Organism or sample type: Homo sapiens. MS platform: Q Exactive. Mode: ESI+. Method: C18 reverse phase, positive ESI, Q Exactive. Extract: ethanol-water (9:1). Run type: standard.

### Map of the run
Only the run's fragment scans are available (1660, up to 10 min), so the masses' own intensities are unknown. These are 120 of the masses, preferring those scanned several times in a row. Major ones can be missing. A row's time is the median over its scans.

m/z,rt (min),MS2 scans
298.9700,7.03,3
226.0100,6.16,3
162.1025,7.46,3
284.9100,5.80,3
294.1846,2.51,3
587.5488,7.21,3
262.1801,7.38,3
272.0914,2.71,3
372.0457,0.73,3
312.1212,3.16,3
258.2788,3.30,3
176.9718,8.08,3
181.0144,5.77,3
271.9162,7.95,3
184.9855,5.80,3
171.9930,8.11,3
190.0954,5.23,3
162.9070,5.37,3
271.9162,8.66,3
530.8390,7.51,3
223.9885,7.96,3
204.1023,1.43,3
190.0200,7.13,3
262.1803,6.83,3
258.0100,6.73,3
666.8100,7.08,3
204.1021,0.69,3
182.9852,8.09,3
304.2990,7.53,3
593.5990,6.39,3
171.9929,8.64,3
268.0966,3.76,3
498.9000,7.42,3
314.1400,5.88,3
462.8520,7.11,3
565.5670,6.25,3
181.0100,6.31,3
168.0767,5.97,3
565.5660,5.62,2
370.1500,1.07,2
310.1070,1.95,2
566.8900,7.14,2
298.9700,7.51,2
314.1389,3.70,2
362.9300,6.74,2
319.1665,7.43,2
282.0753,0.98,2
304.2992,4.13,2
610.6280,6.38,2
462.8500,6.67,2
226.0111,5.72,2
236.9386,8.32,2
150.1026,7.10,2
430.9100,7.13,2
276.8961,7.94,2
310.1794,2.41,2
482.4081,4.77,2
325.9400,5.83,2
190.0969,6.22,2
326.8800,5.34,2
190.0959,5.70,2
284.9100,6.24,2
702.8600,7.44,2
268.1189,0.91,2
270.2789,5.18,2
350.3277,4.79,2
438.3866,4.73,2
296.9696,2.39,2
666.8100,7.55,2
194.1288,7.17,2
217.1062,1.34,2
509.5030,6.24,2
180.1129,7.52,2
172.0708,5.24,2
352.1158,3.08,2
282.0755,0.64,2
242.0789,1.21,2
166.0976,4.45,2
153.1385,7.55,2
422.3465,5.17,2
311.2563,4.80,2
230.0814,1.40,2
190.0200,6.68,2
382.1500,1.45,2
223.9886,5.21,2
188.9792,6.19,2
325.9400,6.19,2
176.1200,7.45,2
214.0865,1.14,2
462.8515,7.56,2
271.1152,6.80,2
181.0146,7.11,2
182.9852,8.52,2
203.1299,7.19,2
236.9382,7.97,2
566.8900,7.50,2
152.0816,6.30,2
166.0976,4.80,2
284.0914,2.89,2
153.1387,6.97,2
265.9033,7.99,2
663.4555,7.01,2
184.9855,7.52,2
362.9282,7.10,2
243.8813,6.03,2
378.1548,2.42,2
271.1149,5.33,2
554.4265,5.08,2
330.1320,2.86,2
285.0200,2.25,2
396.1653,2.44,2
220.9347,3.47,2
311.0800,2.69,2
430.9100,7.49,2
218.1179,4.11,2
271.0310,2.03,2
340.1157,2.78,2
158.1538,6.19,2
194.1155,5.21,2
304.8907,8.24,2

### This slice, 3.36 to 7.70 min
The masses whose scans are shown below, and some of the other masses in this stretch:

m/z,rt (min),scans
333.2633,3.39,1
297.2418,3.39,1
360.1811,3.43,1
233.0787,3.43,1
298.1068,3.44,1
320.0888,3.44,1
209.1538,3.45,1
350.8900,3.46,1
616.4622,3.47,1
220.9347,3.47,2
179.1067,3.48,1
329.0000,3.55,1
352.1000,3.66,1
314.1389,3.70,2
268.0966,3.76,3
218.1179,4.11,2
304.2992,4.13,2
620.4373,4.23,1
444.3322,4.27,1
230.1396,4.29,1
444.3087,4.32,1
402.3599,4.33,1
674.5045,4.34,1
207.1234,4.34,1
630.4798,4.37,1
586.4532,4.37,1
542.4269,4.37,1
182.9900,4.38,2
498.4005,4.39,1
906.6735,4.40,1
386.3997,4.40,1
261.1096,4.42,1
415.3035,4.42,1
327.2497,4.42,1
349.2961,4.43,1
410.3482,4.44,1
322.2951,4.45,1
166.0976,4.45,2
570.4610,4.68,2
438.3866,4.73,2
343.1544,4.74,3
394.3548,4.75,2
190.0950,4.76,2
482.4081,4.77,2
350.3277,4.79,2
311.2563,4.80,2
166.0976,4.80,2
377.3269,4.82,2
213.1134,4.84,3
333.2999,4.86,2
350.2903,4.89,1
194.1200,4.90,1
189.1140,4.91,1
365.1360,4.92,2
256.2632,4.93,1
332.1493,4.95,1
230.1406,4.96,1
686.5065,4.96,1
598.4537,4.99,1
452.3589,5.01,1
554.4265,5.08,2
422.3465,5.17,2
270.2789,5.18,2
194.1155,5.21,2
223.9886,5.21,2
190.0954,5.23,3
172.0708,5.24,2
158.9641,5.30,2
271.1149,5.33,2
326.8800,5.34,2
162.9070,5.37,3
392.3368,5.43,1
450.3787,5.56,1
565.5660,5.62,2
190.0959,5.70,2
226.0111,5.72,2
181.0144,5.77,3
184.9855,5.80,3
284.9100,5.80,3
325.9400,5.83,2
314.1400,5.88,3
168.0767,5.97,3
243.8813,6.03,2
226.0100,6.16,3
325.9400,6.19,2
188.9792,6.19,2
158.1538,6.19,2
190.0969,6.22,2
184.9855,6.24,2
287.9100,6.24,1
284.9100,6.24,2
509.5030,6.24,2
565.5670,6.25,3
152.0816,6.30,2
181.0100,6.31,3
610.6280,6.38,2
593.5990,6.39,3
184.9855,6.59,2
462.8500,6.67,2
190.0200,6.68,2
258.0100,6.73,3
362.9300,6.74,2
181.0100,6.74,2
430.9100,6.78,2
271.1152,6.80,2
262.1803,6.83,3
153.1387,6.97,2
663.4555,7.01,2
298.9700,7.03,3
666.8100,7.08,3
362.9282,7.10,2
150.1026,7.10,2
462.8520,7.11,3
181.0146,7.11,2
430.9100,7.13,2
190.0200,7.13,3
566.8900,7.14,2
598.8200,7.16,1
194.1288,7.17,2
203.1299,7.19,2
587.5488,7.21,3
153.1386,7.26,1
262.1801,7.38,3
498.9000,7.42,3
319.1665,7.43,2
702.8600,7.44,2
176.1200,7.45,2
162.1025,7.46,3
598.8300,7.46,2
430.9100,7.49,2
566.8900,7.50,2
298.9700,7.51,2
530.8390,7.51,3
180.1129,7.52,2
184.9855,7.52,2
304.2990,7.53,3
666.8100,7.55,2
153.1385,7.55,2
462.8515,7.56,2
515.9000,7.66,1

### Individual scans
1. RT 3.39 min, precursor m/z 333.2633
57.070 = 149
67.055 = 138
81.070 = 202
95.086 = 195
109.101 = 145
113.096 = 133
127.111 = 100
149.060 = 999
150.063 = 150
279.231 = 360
Composition C18H37O5+; not identified further. Confidence 1.00. Class: Fatty Acyls.
Assigned peaks:
279.231 C18H31O2+
127.111 C8H15O+
113.096 C7H13O+
109.101 C8H13+
95.086 C7H11+
81.070 C6H9+
67.055 C5H7+
57.070 C4H9+

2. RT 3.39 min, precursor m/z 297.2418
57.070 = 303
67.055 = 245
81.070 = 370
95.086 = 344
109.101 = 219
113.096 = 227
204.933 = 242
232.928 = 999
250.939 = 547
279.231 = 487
Composition C18H33O3+; not identified further. Confidence 0.97.
Assigned peaks:
279.231 C18H31O2+
113.096 C7H13O+
109.101 C8H13+
95.086 C7H11+
81.070 C6H9+
67.055 C5H7+
57.070 C4H9+

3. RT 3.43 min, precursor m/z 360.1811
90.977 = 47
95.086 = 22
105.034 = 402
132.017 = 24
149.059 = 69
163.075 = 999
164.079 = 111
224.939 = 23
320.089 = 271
[M+NH4]+ of C20H22O5; best candidate, uncertain: Di(propylene glycol) dibenzoate, CC(COCC(C)OC(=O)c1ccccc1)OC(=O)c1ccccc1. Confidence 0.61.
Chance of each structure for C20H22O5 [M+NH4]+:
0.61 Di(propylene glycol) dibenzoate, CC(COCC(C)OC(=O)c1ccccc1)OC(=O)c1ccccc1
0.14 2-(2-benzoyloxypropoxy)propyl benzoate, CC(COC(=O)c1ccccc1)OCC(C)OC(=O)c1ccccc1
0.06 2-(1-benzoyloxypropan-2-yloxy)propyl benzoate, CC(COC(=O)c1ccccc1)OC(C)COC(=O)c1ccccc1
0.04 3-(3-benzoyloxypropoxy)propyl benzoate, O=C(OCCCOCCCOC(=O)c1ccccc1)c1ccccc1
0.15 none of these
Assigned peaks:
163.075 C10H11O2+
149.059 C9H9O2+
105.034 C7H5O+

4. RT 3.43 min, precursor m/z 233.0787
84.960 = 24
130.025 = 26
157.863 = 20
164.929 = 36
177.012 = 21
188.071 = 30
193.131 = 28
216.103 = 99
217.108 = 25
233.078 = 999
Best ion formula, uncertain: C11H14NaO4+. This scan alone may not settle the call.

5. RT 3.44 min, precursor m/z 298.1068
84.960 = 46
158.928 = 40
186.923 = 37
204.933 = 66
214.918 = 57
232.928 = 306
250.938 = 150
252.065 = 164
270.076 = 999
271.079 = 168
C17H16NO4+; most likely C17H15NO4 as [M+H]+. No structure assigned. Confidence 0.75.
Assigned peaks:
270.076 C15H12NO4+
252.065 C15H10NO3+

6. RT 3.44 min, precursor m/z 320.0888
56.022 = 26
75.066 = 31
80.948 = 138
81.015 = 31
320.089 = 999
Appears at about the same time as scan 5, and the two masses fit one molecule, C17H15NO4, as [M+H]+ there and [M+Na]+ here. The ion is then C17H15NNaO4+.

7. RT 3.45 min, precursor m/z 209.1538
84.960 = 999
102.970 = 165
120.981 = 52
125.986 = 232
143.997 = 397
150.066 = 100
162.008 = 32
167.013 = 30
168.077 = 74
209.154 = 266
Composition C13H21O2+; not identified further. This scan alone may not settle the call. Some main peaks are unassigned, so the spectrum may be mixed.

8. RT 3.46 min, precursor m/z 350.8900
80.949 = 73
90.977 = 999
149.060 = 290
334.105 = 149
Likely inorganic or metal-containing ion. Confidence 0.80.

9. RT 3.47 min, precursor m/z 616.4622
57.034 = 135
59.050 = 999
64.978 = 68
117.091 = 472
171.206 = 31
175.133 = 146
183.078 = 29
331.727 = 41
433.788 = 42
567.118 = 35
Likely PPG (10), CC(O)COC(C)COC(C)COC(C)COC(C)COC(C)COC(C)COC(C)COC(C)COC(C)CO (C30H62O11, [M+NH4]+). Confidence 0.80. Class: Organooxygen compounds.
Chance of each structure for C30H62O11 [M+NH4]+:
0.80 PPG (10), CC(O)COC(C)COC(C)COC(C)COC(C)COC(C)COC(C)COC(C)COC(C)COC(C)CO
0.06 CC(O)COC(C)COC(C)COC(C)COC(C)COCC(C)OCC(C)OCC(C)OCC(C)OCC(C)O
0.14 none of these
Assigned peaks:
175.133 C9H19O3+
117.091 C6H13O2+
59.050 C3H7O+
57.034 C3H5O+

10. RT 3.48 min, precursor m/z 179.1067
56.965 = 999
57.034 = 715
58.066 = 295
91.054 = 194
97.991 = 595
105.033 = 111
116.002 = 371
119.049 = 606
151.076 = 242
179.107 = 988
C11H15O2+; most likely C11H14O2 as [M+H]+. No structure assigned.

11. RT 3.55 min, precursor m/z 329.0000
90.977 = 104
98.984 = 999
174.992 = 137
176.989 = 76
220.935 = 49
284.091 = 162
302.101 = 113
No formula scored well. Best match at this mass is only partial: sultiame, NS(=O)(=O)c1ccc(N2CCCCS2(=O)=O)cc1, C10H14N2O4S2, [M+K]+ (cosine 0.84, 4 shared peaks).

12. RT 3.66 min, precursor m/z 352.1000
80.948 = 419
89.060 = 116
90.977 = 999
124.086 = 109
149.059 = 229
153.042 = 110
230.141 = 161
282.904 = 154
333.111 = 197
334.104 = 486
By mass alone: 124.086 C6H10N3+, 89.060 C4H9O2+. No formula scored well. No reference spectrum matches.

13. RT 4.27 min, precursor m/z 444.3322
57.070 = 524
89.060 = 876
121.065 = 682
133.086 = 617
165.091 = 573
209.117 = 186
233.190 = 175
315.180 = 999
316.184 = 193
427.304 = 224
Likely CC(C)(C)CC(C)(C)c1ccc(OCCOCCOCCOCCOCCO)cc1 (C24H42O6, [M+NH4]+). Confidence 0.76. Class: Benzene and substituted derivatives.
Chance of each structure for C24H42O6 [M+NH4]+:
0.76 CC(C)(C)CC(C)(C)c1ccc(OCCOCCOCCOCCOCCO)cc1
0.24 none of these
Assigned peaks:
427.304 C24H43O6+
315.180 C16H27O6+ (piece *c1ccc(OCCOCCOCCOCCOCCO)cc1)
233.190 C16H25O+ (piece *CCOc1ccc(C(C)(C)CC(C)(C)C)cc1)
209.117 C12H17O3+
165.091 C10H13O2+
121.065 C8H9O+
57.070 C4H9+ (piece *C(C)(C)C)

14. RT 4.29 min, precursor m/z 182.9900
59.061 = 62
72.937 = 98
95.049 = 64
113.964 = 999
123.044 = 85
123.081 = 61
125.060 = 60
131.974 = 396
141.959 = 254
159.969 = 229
Likely inorganic or metal-containing ion. This scan alone may not settle the call. Confidence 0.78.

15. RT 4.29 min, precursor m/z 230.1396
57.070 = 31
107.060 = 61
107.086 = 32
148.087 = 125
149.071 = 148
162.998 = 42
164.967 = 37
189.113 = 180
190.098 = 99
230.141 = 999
Best ion formula, uncertain: C12H16N5+. This scan alone may not settle the call. Confidence 0.79.
Assigned peaks:
230.141 C12H16N5+ precursor
189.113 C10H13N4+
148.087 C8H10N3+
107.086 C8H11+
107.060 C6H7N2+
57.070 C4H9+

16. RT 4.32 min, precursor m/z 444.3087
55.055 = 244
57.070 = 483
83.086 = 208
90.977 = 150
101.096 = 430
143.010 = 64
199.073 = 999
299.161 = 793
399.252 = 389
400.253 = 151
C20H47NO7P+; most likely C20H43O7P as [M+NH4]+. No structure assigned. Confidence 0.87. Class: Organic phosphoric acids and derivatives.
Assigned peaks:
399.252 C18H40O7P+
299.161 C12H28O6P+
199.073 C6H16O5P+
143.010 C2H8O5P+
101.096 C6H13O+
83.086 C6H11+
57.070 C4H9+
55.055 C4H7+

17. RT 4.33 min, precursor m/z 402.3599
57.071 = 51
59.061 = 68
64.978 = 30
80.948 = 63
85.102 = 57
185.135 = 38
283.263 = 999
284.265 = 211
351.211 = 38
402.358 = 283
Tentatively 2-hexadecanoyloxyethyl-bis(2-hydroxyethyl)-methylazanium, CCCCCCCCCCCCCCCC(=O)OCC[N+](C)(CCO)CCO or a related isomer (C23H48NO4, [M]+). Confidence 0.69.
Assigned peaks:
402.358 C23H48NO4+ precursor
283.263 C18H35O2+
85.102 C6H13+
57.071 C4H9+

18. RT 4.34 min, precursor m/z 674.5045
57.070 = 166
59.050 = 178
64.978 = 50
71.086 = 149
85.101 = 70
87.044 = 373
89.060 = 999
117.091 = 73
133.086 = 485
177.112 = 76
Tentatively CCCCCCCCCCCOCCOCCOCCOCCOCCOCCOCCOCCOCCOCCOCCO or a related isomer (C33H68O12, [M+NH4]+). Confidence 0.64. Class: Organooxygen compounds.
Assigned peaks:
177.112 C8H17O4+
133.086 C6H13O3+
117.091 C6H13O2+
89.060 C4H9O2+
87.044 C4H7O2+
85.101 C6H13+
71.086 C5H11+
59.050 C3H7O+
57.070 C4H9+

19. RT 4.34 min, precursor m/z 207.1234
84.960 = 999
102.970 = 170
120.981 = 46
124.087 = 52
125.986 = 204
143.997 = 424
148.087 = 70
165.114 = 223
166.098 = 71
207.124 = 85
Composition C10H15N4O+; not identified further. This scan alone may not settle the call. Some main peaks are unassigned, so the spectrum may be mixed.

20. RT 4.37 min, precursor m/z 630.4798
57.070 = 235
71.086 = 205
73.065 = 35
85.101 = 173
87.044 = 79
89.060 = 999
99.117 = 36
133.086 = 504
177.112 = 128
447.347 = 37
Tentatively CCCCCCCCCCCOCCOCCOCCOCCOCCOCCOCCOCCOCCOCCO or a related isomer (C31H64O11, [M+NH4]+). Confidence 0.61. Class: Organooxygen compounds.
Assigned peaks:
177.112 C8H17O4+
133.086 C6H13O3+
89.060 C4H9O2+
87.044 C4H7O2+
85.101 C6H13+
71.086 C5H11+
57.070 C4H9+

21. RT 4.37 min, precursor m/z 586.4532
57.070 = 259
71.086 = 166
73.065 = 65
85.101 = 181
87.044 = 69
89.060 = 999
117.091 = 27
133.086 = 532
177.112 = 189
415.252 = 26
Tentatively CCCCCCCCCCCOCCOCCOCCOCCOCCOCCOCCOCCOCCO or a related isomer (C29H60O10, [M+NH4]+). Confidence 0.61. Class: Organooxygen compounds.
Assigned peaks:
177.112 C8H17O4+
133.086 C6H13O3+
89.060 C4H9O2+
87.044 C4H7O2+
85.101 C6H13+
73.065 C4H9O+
71.086 C5H11+
57.070 C4H9+

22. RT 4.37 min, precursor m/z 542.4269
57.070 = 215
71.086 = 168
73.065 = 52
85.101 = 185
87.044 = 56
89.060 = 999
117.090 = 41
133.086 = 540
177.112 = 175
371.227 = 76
Tentatively CCCCCCCCCCCOCCOCCOCCOCCOCCOCCOCCOCCO or a related isomer (C27H56O9, [M+NH4]+). Confidence 0.60. Class: Organooxygen compounds.
Assigned peaks:
371.227 C16H35O9+
177.112 C8H17O4+
133.086 C6H13O3+
117.090 C6H13O2+
89.060 C4H9O2+
87.044 C4H7O2+
85.101 C6H13+
73.065 C4H9O+
71.086 C5H11+
57.070 C4H9+

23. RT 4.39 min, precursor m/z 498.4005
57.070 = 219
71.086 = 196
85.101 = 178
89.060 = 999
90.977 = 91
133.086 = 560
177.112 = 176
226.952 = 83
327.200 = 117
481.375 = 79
Tentatively CCCCCCCCCCCOCCOCCOCCOCCOCCOCCOCCO or a related isomer (C25H52O8, [M+NH4]+). Confidence 0.54. Class: Organooxygen compounds.
Assigned peaks:
481.375 C25H53O8+
327.200 C14H31O8+
177.112 C8H17O4+
133.086 C6H13O3+
89.060 C4H9O2+
85.101 C6H13+
71.086 C5H11+
57.070 C4H9+

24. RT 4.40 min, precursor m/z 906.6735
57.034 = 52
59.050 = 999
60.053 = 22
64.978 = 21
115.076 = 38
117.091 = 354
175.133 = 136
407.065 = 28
Likely CC(O)COC(C)COC(C)COC(C)COC(C)COC(C)COC(C)COC(C)COC(C)COC(C)COC(C)COC(C)COC(C)COC(C)COC(C)CO (C45H92O16, [M+NH4]+). Confidence 0.78. Class: Organooxygen compounds.
Chance of each structure for C45H92O16 [M+NH4]+:
0.78 CC(O)COC(C)COC(C)COC(C)COC(C)COC(C)COC(C)COC(C)COC(C)COC(C)COC(C)COC(C)COC(C)COC(C)COC(C)CO
0.22 none of these
Assigned peaks:
175.133 C9H19O3+
117.091 C6H13O2+
59.050 C3H7O+
57.034 C3H5O+

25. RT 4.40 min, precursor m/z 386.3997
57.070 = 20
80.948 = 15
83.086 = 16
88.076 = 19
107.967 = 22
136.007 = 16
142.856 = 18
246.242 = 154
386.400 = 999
Best ion formula, uncertain: C24H52NO2+. Confidence 0.61.
Assigned peaks:
386.400 C24H52NO2+ precursor
246.242 C14H32NO2+
83.086 C6H11+
57.070 C4H9+

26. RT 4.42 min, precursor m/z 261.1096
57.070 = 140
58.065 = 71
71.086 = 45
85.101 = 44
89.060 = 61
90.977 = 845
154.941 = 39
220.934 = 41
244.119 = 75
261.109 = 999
Best ion formula, uncertain: C13H18NaO4+. This scan alone may not settle the call.

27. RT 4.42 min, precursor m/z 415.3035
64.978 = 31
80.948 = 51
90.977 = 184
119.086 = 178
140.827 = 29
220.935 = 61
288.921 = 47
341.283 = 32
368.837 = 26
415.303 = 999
By mass alone: 119.086 C9H11+. No formula scored well. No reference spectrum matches.

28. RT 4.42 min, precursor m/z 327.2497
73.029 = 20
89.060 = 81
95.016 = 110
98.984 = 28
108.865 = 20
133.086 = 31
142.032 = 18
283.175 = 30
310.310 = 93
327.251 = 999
Best ion formula, uncertain: C17H36NaO4+.

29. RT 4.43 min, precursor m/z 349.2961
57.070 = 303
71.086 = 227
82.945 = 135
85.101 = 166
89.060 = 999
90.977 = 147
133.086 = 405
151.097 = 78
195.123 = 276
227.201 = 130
Likely 2-[2-[2-(2-undecoxyethoxy)ethoxy]ethoxy]ethanol, CCCCCCCCCCCOCCOCCOCCOCCO or a close isomer (C19H40O5, [M+H]+). Confidence 0.71. Class: Organooxygen compounds.
Assigned peaks:
195.123 C8H19O5+
151.097 C6H15O4+
85.101 C6H13+
71.086 C5H11+
57.070 C4H9+

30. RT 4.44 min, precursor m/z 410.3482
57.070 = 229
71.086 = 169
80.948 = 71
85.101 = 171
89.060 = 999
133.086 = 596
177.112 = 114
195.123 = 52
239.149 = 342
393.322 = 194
Tentatively 2-[2-[2-[2-(2-undecoxyethoxy)ethoxy]ethoxy]ethoxy]ethanol, CCCCCCCCCCCOCCOCCOCCOCCOCCO or a related isomer (C21H44O6, [M+NH4]+). Confidence 0.57. Class: Organooxygen compounds.
Assigned peaks:
393.322 C21H45O6+
239.149 C10H23O6+
195.123 C8H19O5+
85.101 C6H13+
71.086 C5H11+
57.070 C4H9+

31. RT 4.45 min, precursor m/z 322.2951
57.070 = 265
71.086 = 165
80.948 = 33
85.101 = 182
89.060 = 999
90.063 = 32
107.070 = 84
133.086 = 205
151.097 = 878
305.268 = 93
Likely 2-[2-(2-undecoxyethoxy)ethoxy]ethanol, CCCCCCCCCCCOCCOCCOCCO or a close isomer (C17H36O4, [M+NH4]+). Confidence 0.72. Class: Organooxygen compounds.
Assigned peaks:
305.268 C17H37O4+
151.097 C6H15O4+
107.070 C4H11O3+
85.101 C6H13+
71.086 C5H11+
57.070 C4H9+

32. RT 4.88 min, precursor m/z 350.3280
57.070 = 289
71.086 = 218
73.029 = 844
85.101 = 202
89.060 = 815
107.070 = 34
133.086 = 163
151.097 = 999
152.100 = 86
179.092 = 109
Tentatively 2-[2-(2-tridecoxyethoxy)ethoxy]ethanol, CCCCCCCCCCCCCOCCOCCOCCO or a related isomer (C19H40O4, [M+NH4]+). Confidence 0.64. Class: Organooxygen compounds.
Assigned peaks:
151.097 C6H15O4+
85.101 C6H13+
73.029 C3H5O2+
71.086 C5H11+
57.070 C4H9+

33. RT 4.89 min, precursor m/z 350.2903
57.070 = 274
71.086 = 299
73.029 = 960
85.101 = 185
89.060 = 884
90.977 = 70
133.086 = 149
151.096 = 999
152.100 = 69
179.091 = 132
C18H40NO5+; most likely C18H36O5 as [M+NH4]+. No structure assigned. Confidence 0.86. Class: Carboxylic acids and derivatives.
Chance of each structure for C18H36O5 [M+NH4]+:
0.19 CCCCCCCCCCCOCCOCCOCCOC=O (in silico)
0.81 none of these
Assigned peaks:
179.091 C7H15O5+
151.096 C6H15O4+
85.101 C6H13+
73.029 C3H5O2+
71.086 C5H11+
57.070 C4H9+

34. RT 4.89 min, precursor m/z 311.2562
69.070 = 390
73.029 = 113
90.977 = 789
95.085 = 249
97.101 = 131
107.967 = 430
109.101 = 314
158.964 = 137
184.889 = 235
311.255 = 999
By mass alone: 109.101 C8H13+, 97.101 C7H13+, 95.085 C7H11+, 73.029 C3H5O2+, 69.070 C5H9+. No formula scored well. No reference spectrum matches.

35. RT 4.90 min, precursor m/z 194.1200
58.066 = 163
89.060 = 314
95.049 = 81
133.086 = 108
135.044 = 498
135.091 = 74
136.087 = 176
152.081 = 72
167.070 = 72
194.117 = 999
C11H16NO2+; most likely C11H15NO2 as [M+H]+. No structure assigned. Confidence 0.83.
Assigned peaks:
194.117 C11H16NO2+ precursor
135.044 C8H7O2+
95.049 C6H7O+
58.066 C3H8N+

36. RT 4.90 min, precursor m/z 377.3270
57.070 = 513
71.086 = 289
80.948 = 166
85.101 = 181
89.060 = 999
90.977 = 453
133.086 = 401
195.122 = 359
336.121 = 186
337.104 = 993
Tentatively 2-[2-[2-(2-tridecoxyethoxy)ethoxy]ethoxy]ethanol, CCCCCCCCCCCCCOCCOCCOCCOCCO or a related isomer (C21H44O5, [M+H]+). Confidence 0.52.
Assigned peaks:
195.122 C8H19O5+
85.101 C6H13+
71.086 C5H11+
57.070 C4H9+

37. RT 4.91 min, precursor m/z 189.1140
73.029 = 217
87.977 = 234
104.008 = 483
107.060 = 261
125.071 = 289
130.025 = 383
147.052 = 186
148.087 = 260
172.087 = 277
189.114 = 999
Best ion formula, uncertain: C10H13N4+. Possibly formed in the source. Some main peaks are unassigned, so the spectrum may be mixed.

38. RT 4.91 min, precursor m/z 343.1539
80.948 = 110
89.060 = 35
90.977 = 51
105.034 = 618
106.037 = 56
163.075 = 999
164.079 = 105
[M+H]+ of C20H22O5; best candidate, uncertain: Di(propylene glycol) dibenzoate, CC(COCC(C)OC(=O)c1ccccc1)OC(=O)c1ccccc1. Confidence 0.60.
Chance of each structure for C20H22O5 [M+H]+:
0.60 Di(propylene glycol) dibenzoate, CC(COCC(C)OC(=O)c1ccccc1)OC(=O)c1ccccc1
0.11 2-(2-benzoyloxypropoxy)propyl benzoate, CC(COC(=O)c1ccccc1)OCC(C)OC(=O)c1ccccc1
0.10 3-(3-benzoyloxypropoxy)propyl benzoate, O=C(OCCCOCCCOC(=O)c1ccccc1)c1ccccc1
0.09 2-(1-benzoyloxypropan-2-yloxy)propyl benzoate, CC(COC(=O)c1ccccc1)OC(C)COC(=O)c1ccccc1
0.10 none of these
Assigned peaks:
163.075 C10H11O2+
105.034 C7H5O+

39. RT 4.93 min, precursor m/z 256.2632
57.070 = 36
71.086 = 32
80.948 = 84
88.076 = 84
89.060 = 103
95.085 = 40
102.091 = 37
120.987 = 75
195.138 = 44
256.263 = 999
C16H34NO+; most likely C16H33NO as [M+H]+. No structure assigned.

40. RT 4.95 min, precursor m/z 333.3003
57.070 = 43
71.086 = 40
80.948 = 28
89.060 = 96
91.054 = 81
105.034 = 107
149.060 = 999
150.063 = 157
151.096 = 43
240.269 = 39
Appears at about the same time as scan 32, and together they fit one molecule, C19H40O4, as [M+NH4]+ there and [M+H]+ here. So this ion is probably C19H41O4+.

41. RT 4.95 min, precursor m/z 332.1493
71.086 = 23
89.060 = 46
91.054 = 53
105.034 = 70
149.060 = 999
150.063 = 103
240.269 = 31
[M+NH4]+ of C18H18O5; best candidate, uncertain: Diethylene glycol dibenzoate, O=C(OCCOCCOC(=O)c1ccccc1)c1ccccc1. Confidence 0.69. Class: Benzene and substituted derivatives.
Chance of each structure for C18H18O5 [M+NH4]+:
0.69 Diethylene glycol dibenzoate, O=C(OCCOCCOC(=O)c1ccccc1)c1ccccc1
0.31 none of these
Assigned peaks:
149.060 C9H9O2+
105.034 C7H5O+
91.054 C7H7+

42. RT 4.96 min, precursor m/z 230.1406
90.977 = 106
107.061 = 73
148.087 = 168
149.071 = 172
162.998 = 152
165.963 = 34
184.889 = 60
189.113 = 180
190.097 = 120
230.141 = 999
Best ion formula, uncertain: C12H16N5+.

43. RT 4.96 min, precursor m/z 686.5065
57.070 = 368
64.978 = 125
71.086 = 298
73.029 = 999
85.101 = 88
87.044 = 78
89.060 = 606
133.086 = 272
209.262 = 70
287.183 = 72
C34H72NO12+; most likely C34H68O12 as [M+NH4]+. No structure assigned. This scan alone may not settle the call. Confidence 0.88.
Chance of each structure for C34H68O12 [M+NH4]+:
0.14 CCCCCCCCCCCCCOCCOCCOCCOCCOCCOCCOCCOCCOCCOCCC(=O)O
0.10 CCCCCCCCCCCCCOCCOCCOCCOCCOCCOCCOCCOCCOCCOCCOC=O (in silico)
0.76 none of these
Assigned peaks:
133.086 C6H13O3+
89.060 C4H9O2+
87.044 C4H7O2+
85.101 C6H13+
73.029 C3H5O2+
71.086 C5H11+
57.070 C4H9+

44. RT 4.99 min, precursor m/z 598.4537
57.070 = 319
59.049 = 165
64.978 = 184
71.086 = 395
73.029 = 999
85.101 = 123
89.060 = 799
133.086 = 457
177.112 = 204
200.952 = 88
C30H64NO10+; most likely C30H60O10 as [M+NH4]+. No structure assigned. This scan alone may not settle the call. Confidence 0.88.
Chance of each structure for C30H60O10 [M+NH4]+:
0.38 CCCCCCCCCCCCCC(=O)OCCOCCOCCOCCOCCOCCOCCOCCO
0.62 none of these
Assigned peaks:
177.112 C8H17O4+
133.086 C6H13O3+
89.060 C4H9O2+
85.101 C6H13+
73.029 C3H5O2+
71.086 C5H11+
59.049 C3H7O+
57.070 C4H9+

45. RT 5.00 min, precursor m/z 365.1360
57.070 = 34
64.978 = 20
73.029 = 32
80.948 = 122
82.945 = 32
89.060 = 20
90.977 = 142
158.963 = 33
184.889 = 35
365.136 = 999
Best ion formula, uncertain: C20H22NaO5+. This ion alone may not settle the call.

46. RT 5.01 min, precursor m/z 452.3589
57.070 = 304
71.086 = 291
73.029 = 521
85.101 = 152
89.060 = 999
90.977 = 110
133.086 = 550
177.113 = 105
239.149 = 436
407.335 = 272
C23H50NO7+; most likely C23H46O7 as [M+NH4]+. No structure assigned. Confidence 0.87. Class: Carboxylic acids and derivatives.
Chance of each structure for C23H46O7 [M+NH4]+:
0.09 CCCCCCCCCCCCOCCOCCOCCOCCOCCOC=O (in silico)
0.07 C=CCCCCCCCCCOCCOCCOCCOCCOCCOCCO
0.84 none of these
Assigned peaks:
407.335 C22H47O6+
239.149 C10H23O6+
177.113 C8H17O4+
133.086 C6H13O3+
89.060 C4H9O2+
85.101 C6H13+
73.029 C3H5O2+
71.086 C5H11+
57.070 C4H9+

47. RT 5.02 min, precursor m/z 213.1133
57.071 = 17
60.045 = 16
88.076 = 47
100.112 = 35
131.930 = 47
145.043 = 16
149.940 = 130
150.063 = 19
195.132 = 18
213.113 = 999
Best ion formula, uncertain: C11H17O4+. The call may need more than this one scan.

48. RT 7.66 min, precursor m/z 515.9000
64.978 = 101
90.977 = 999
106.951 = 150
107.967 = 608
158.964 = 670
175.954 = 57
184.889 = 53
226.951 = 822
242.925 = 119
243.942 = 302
Likely inorganic or metal-containing ion. Confidence 0.80.

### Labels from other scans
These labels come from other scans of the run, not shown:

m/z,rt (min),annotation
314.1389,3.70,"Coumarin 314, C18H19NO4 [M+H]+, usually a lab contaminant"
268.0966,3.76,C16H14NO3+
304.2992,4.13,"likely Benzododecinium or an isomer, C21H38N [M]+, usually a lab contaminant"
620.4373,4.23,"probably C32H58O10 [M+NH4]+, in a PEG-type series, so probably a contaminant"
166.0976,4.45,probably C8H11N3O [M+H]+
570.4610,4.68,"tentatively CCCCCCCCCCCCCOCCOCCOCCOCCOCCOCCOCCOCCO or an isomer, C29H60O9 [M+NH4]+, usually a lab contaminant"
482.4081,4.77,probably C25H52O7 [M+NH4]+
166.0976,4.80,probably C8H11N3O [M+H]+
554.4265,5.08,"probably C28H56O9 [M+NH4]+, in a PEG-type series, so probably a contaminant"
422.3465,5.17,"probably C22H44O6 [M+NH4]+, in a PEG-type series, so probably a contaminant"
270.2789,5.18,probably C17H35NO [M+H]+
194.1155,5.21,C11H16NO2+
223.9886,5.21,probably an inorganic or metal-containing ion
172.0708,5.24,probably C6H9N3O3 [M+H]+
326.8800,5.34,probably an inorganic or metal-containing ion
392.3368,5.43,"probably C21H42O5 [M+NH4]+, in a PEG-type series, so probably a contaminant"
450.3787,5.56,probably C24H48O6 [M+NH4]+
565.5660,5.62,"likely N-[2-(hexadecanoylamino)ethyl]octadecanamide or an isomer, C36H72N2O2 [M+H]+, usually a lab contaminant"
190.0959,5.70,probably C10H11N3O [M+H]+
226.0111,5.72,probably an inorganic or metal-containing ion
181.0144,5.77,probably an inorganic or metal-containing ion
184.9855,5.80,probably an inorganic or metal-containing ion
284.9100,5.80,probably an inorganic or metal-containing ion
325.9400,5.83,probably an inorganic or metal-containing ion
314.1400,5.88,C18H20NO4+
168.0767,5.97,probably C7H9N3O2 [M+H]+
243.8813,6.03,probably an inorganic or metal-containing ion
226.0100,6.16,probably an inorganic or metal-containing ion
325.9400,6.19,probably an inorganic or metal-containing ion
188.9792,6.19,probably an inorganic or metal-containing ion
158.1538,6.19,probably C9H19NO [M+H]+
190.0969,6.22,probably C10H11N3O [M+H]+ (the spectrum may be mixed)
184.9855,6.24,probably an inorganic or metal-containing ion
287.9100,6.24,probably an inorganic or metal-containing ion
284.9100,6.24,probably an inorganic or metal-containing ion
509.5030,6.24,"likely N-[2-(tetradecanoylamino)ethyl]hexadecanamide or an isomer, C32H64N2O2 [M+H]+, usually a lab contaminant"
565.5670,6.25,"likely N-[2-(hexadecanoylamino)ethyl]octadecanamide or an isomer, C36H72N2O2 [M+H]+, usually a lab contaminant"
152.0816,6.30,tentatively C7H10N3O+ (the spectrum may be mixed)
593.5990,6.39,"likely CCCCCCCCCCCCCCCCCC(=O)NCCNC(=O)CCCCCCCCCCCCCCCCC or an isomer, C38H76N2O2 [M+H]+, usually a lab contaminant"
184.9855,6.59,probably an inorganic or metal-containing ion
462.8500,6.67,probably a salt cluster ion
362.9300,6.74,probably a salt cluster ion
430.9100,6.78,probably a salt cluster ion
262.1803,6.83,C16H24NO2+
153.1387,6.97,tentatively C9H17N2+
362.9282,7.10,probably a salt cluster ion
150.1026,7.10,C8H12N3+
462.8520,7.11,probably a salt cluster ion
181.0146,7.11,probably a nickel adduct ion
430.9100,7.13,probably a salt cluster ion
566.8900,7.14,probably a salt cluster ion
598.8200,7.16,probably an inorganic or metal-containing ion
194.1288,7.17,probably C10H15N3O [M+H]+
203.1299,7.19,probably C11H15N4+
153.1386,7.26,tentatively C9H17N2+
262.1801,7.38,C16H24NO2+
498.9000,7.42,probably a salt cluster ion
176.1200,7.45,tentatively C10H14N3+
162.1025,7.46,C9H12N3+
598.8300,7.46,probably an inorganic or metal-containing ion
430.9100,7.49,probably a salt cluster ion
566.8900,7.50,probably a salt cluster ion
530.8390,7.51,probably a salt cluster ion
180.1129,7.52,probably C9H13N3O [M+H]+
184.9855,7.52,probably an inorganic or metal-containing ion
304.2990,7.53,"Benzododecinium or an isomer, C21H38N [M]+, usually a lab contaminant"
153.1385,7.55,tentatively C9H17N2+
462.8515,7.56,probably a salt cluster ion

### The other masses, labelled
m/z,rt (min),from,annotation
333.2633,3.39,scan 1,C18H37O5+
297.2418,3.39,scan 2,C18H33O3+
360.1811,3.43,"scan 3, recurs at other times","tentatively Di(propylene glycol) dibenzoate, C20H22O5 [M+NH4]+, usually a lab contaminant (perhaps background, or a peak's tail)"
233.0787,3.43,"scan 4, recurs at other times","tentatively C11H14NaO4+ (perhaps background, or a peak's tail)"
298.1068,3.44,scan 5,probably C17H15NO4 [M+H]+
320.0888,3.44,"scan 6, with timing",probably [M+Na]+ of the molecule that gives 298.1068 (C17H15NO4)
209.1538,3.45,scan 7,probably C13H21O2+ (the spectrum may be mixed)
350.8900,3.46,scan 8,probably an inorganic or metal-containing ion
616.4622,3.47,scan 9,"likely PPG (10), C30H62O11 [M+NH4]+, usually a lab contaminant"
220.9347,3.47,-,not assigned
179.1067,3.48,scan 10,probably C11H14O2 [M+H]+
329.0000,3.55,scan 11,not assigned
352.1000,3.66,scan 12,not assigned
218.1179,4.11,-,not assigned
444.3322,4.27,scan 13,"likely CC(C)(C)CC(C)(C)c1ccc(OCCOCCOCCOCCOCCO)cc1, C24H42O6 [M+NH4]+, usually a lab contaminant"
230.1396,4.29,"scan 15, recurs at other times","tentatively C12H16N5+ (perhaps background, or a peak's tail)"
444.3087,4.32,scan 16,probably C20H43O7P [M+NH4]+
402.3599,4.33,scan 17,"tentatively 2-hexadecanoyloxyethyl-bis(2-hydroxyethyl)-methylazanium or an isomer, C23H48NO4 [M]+, usually a lab contaminant"
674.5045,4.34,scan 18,"tentatively CCCCCCCCCCCOCCOCCOCCOCCOCCOCCOCCOCCOCCOCCOCCO or an isomer, C33H68O12 [M+NH4]+, usually a lab contaminant"
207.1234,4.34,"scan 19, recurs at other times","probably C10H15N4O+ (the spectrum may be mixed) (perhaps background, or a peak's tail)"
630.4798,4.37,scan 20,"tentatively CCCCCCCCCCCOCCOCCOCCOCCOCCOCCOCCOCCOCCOCCO or an isomer, C31H64O11 [M+NH4]+, usually a lab contaminant"
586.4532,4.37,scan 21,"tentatively CCCCCCCCCCCOCCOCCOCCOCCOCCOCCOCCOCCOCCO or an isomer, C29H60O10 [M+NH4]+, usually a lab contaminant"
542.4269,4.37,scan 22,"tentatively CCCCCCCCCCCOCCOCCOCCOCCOCCOCCOCCOCCO or an isomer, C27H56O9 [M+NH4]+, usually a lab contaminant"
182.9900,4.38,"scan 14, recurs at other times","probably an inorganic or metal-containing ion (perhaps background, or a peak's tail)"
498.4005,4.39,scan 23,"tentatively CCCCCCCCCCCOCCOCCOCCOCCOCCOCCOCCO or an isomer, C25H52O8 [M+NH4]+, usually a lab contaminant"
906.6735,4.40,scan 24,"likely CC(O)COC(C)COC(C)COC(C)COC(C)COC(C)COC(C)COC(C)COC(C)COC(C)COC(C)COC(C)COC(C)COC(C)COC(C)CO, C45H92O16 [M+NH4]+, usually a lab contaminant"
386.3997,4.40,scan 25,tentatively C24H52NO2+
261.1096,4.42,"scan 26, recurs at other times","tentatively C13H18NaO4+ (perhaps background, or a peak's tail)"
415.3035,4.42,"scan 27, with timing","probably [M+Na]+ of the molecule that gives 410.3482 (C21H44O6), usually a lab contaminant"
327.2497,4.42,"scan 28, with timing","probably [M+Na]+ of the molecule that gives 322.2951 (likely 2-[2-(2-undecoxyethoxy)ethoxy]ethanol or an isomer), usually a lab contaminant"
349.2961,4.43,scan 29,"likely 2-[2-[2-(2-undecoxyethoxy)ethoxy]ethoxy]ethanol or an isomer, C19H40O5 [M+H]+, usually a lab contaminant"
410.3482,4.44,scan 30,"tentatively 2-[2-[2-[2-(2-undecoxyethoxy)ethoxy]ethoxy]ethoxy]ethanol or an isomer, C21H44O6 [M+NH4]+, usually a lab contaminant"
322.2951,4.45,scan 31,"likely 2-[2-(2-undecoxyethoxy)ethoxy]ethanol or an isomer, C17H36O4 [M+NH4]+, usually a lab contaminant"
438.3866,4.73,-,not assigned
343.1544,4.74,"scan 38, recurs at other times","tentatively Di(propylene glycol) dibenzoate, C20H22O5 [M+H]+, usually a lab contaminant (perhaps background, or a peak's tail)"
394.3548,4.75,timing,"probably [M+NH4]+ of the molecule that gives 377.3269 (C21H44O5), usually a lab contaminant"
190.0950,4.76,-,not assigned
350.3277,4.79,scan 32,"tentatively 2-[2-(2-tridecoxyethoxy)ethoxy]ethanol or an isomer, C19H40O4 [M+NH4]+, usually a lab contaminant"
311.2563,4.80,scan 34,not assigned
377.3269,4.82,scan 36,"tentatively 2-[2-[2-(2-tridecoxyethoxy)ethoxy]ethoxy]ethanol or an isomer, C21H44O5 [M+H]+, usually a lab contaminant"
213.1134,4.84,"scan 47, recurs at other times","tentatively C11H17O4+ (perhaps background, or a peak's tail)"
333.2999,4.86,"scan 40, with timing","probably [M+H]+ of the molecule that gives 350.3277 (tentatively 2-[2-(2-tridecoxyethoxy)ethoxy]ethanol or an isomer), usually a lab contaminant"
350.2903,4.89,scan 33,probably C18H36O5 [M+NH4]+
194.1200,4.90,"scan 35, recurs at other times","probably C11H15NO2 [M+H]+ (perhaps background, or a peak's tail)"
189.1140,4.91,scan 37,tentatively C10H13N4+ (the spectrum may be mixed)
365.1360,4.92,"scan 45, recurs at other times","tentatively C20H22NaO5+ (perhaps background, or a peak's tail)"
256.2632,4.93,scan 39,probably C16H33NO [M+H]+
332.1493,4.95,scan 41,"tentatively Diethylene glycol dibenzoate, C18H18O5 [M+NH4]+, usually a lab contaminant"
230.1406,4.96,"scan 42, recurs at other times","tentatively C12H16N5+ (perhaps background, or a peak's tail)"
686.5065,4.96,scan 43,"probably C34H68O12 [M+NH4]+, in a PEG-type series, so probably a contaminant"
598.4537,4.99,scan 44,"probably C30H60O10 [M+NH4]+, in a PEG-type series, so probably a contaminant"
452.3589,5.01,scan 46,probably C23H46O7 [M+NH4]+
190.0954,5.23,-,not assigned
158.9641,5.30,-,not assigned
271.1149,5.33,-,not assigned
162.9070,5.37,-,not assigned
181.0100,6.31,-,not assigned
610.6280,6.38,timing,"probably [M+NH4]+ of the molecule that gives 593.5990 (C38H76N2O2), usually a lab contaminant"
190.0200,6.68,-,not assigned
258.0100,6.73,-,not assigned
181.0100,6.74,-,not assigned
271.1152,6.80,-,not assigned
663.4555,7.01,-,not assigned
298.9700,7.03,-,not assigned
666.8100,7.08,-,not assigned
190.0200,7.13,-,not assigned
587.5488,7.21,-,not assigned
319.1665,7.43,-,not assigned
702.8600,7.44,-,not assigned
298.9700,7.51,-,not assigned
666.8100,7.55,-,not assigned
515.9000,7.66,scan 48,probably an inorganic or metal-containing ion

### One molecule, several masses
- At 3.44 min, 2 masses probably come from one molecule, C17H15NO4: 298.1068 [M+H]+ and 320.0888 [M+Na]+.
- At 4.44 min, 2 masses probably come from one molecule, tentatively 2-[2-[2-[2-(2-undecoxyethoxy)ethoxy]ethoxy]ethoxy]ethanol or an isomer (C21H44O6), usually a lab contaminant: 410.3482 [M+NH4]+ and 415.3035 [M+Na]+.
- At 4.45 min, 2 masses probably come from one molecule, likely 2-[2-(2-undecoxyethoxy)ethoxy]ethanol or an isomer (C17H36O4), usually a lab contaminant: 322.2951 [M+NH4]+ and 327.2497 [M+Na]+.
- At 4.79 min, 2 masses probably come from one molecule, tentatively 2-[2-(2-tridecoxyethoxy)ethoxy]ethanol or an isomer (C19H40O4), usually a lab contaminant: 350.3277 [M+NH4]+ and 333.2999 [M+H]+.
- At 4.82 min, 2 masses probably come from one molecule, tentatively 2-[2-[2-(2-tridecoxyethoxy)ethoxy]ethoxy]ethanol or an isomer (C21H44O5), usually a lab contaminant: 377.3269 [M+H]+ and 394.3548 [M+NH4]+.
- At 6.39 min, 2 masses probably come from one molecule, likely CCCCCCCCCCCCCCCCCC(=O)NCCNC(=O)CCCCCCCCCCCCCCCCC or an isomer (C38H76N2O2), usually a lab contaminant: 593.5990 [M+H]+ and 610.6280 [M+NH4]+.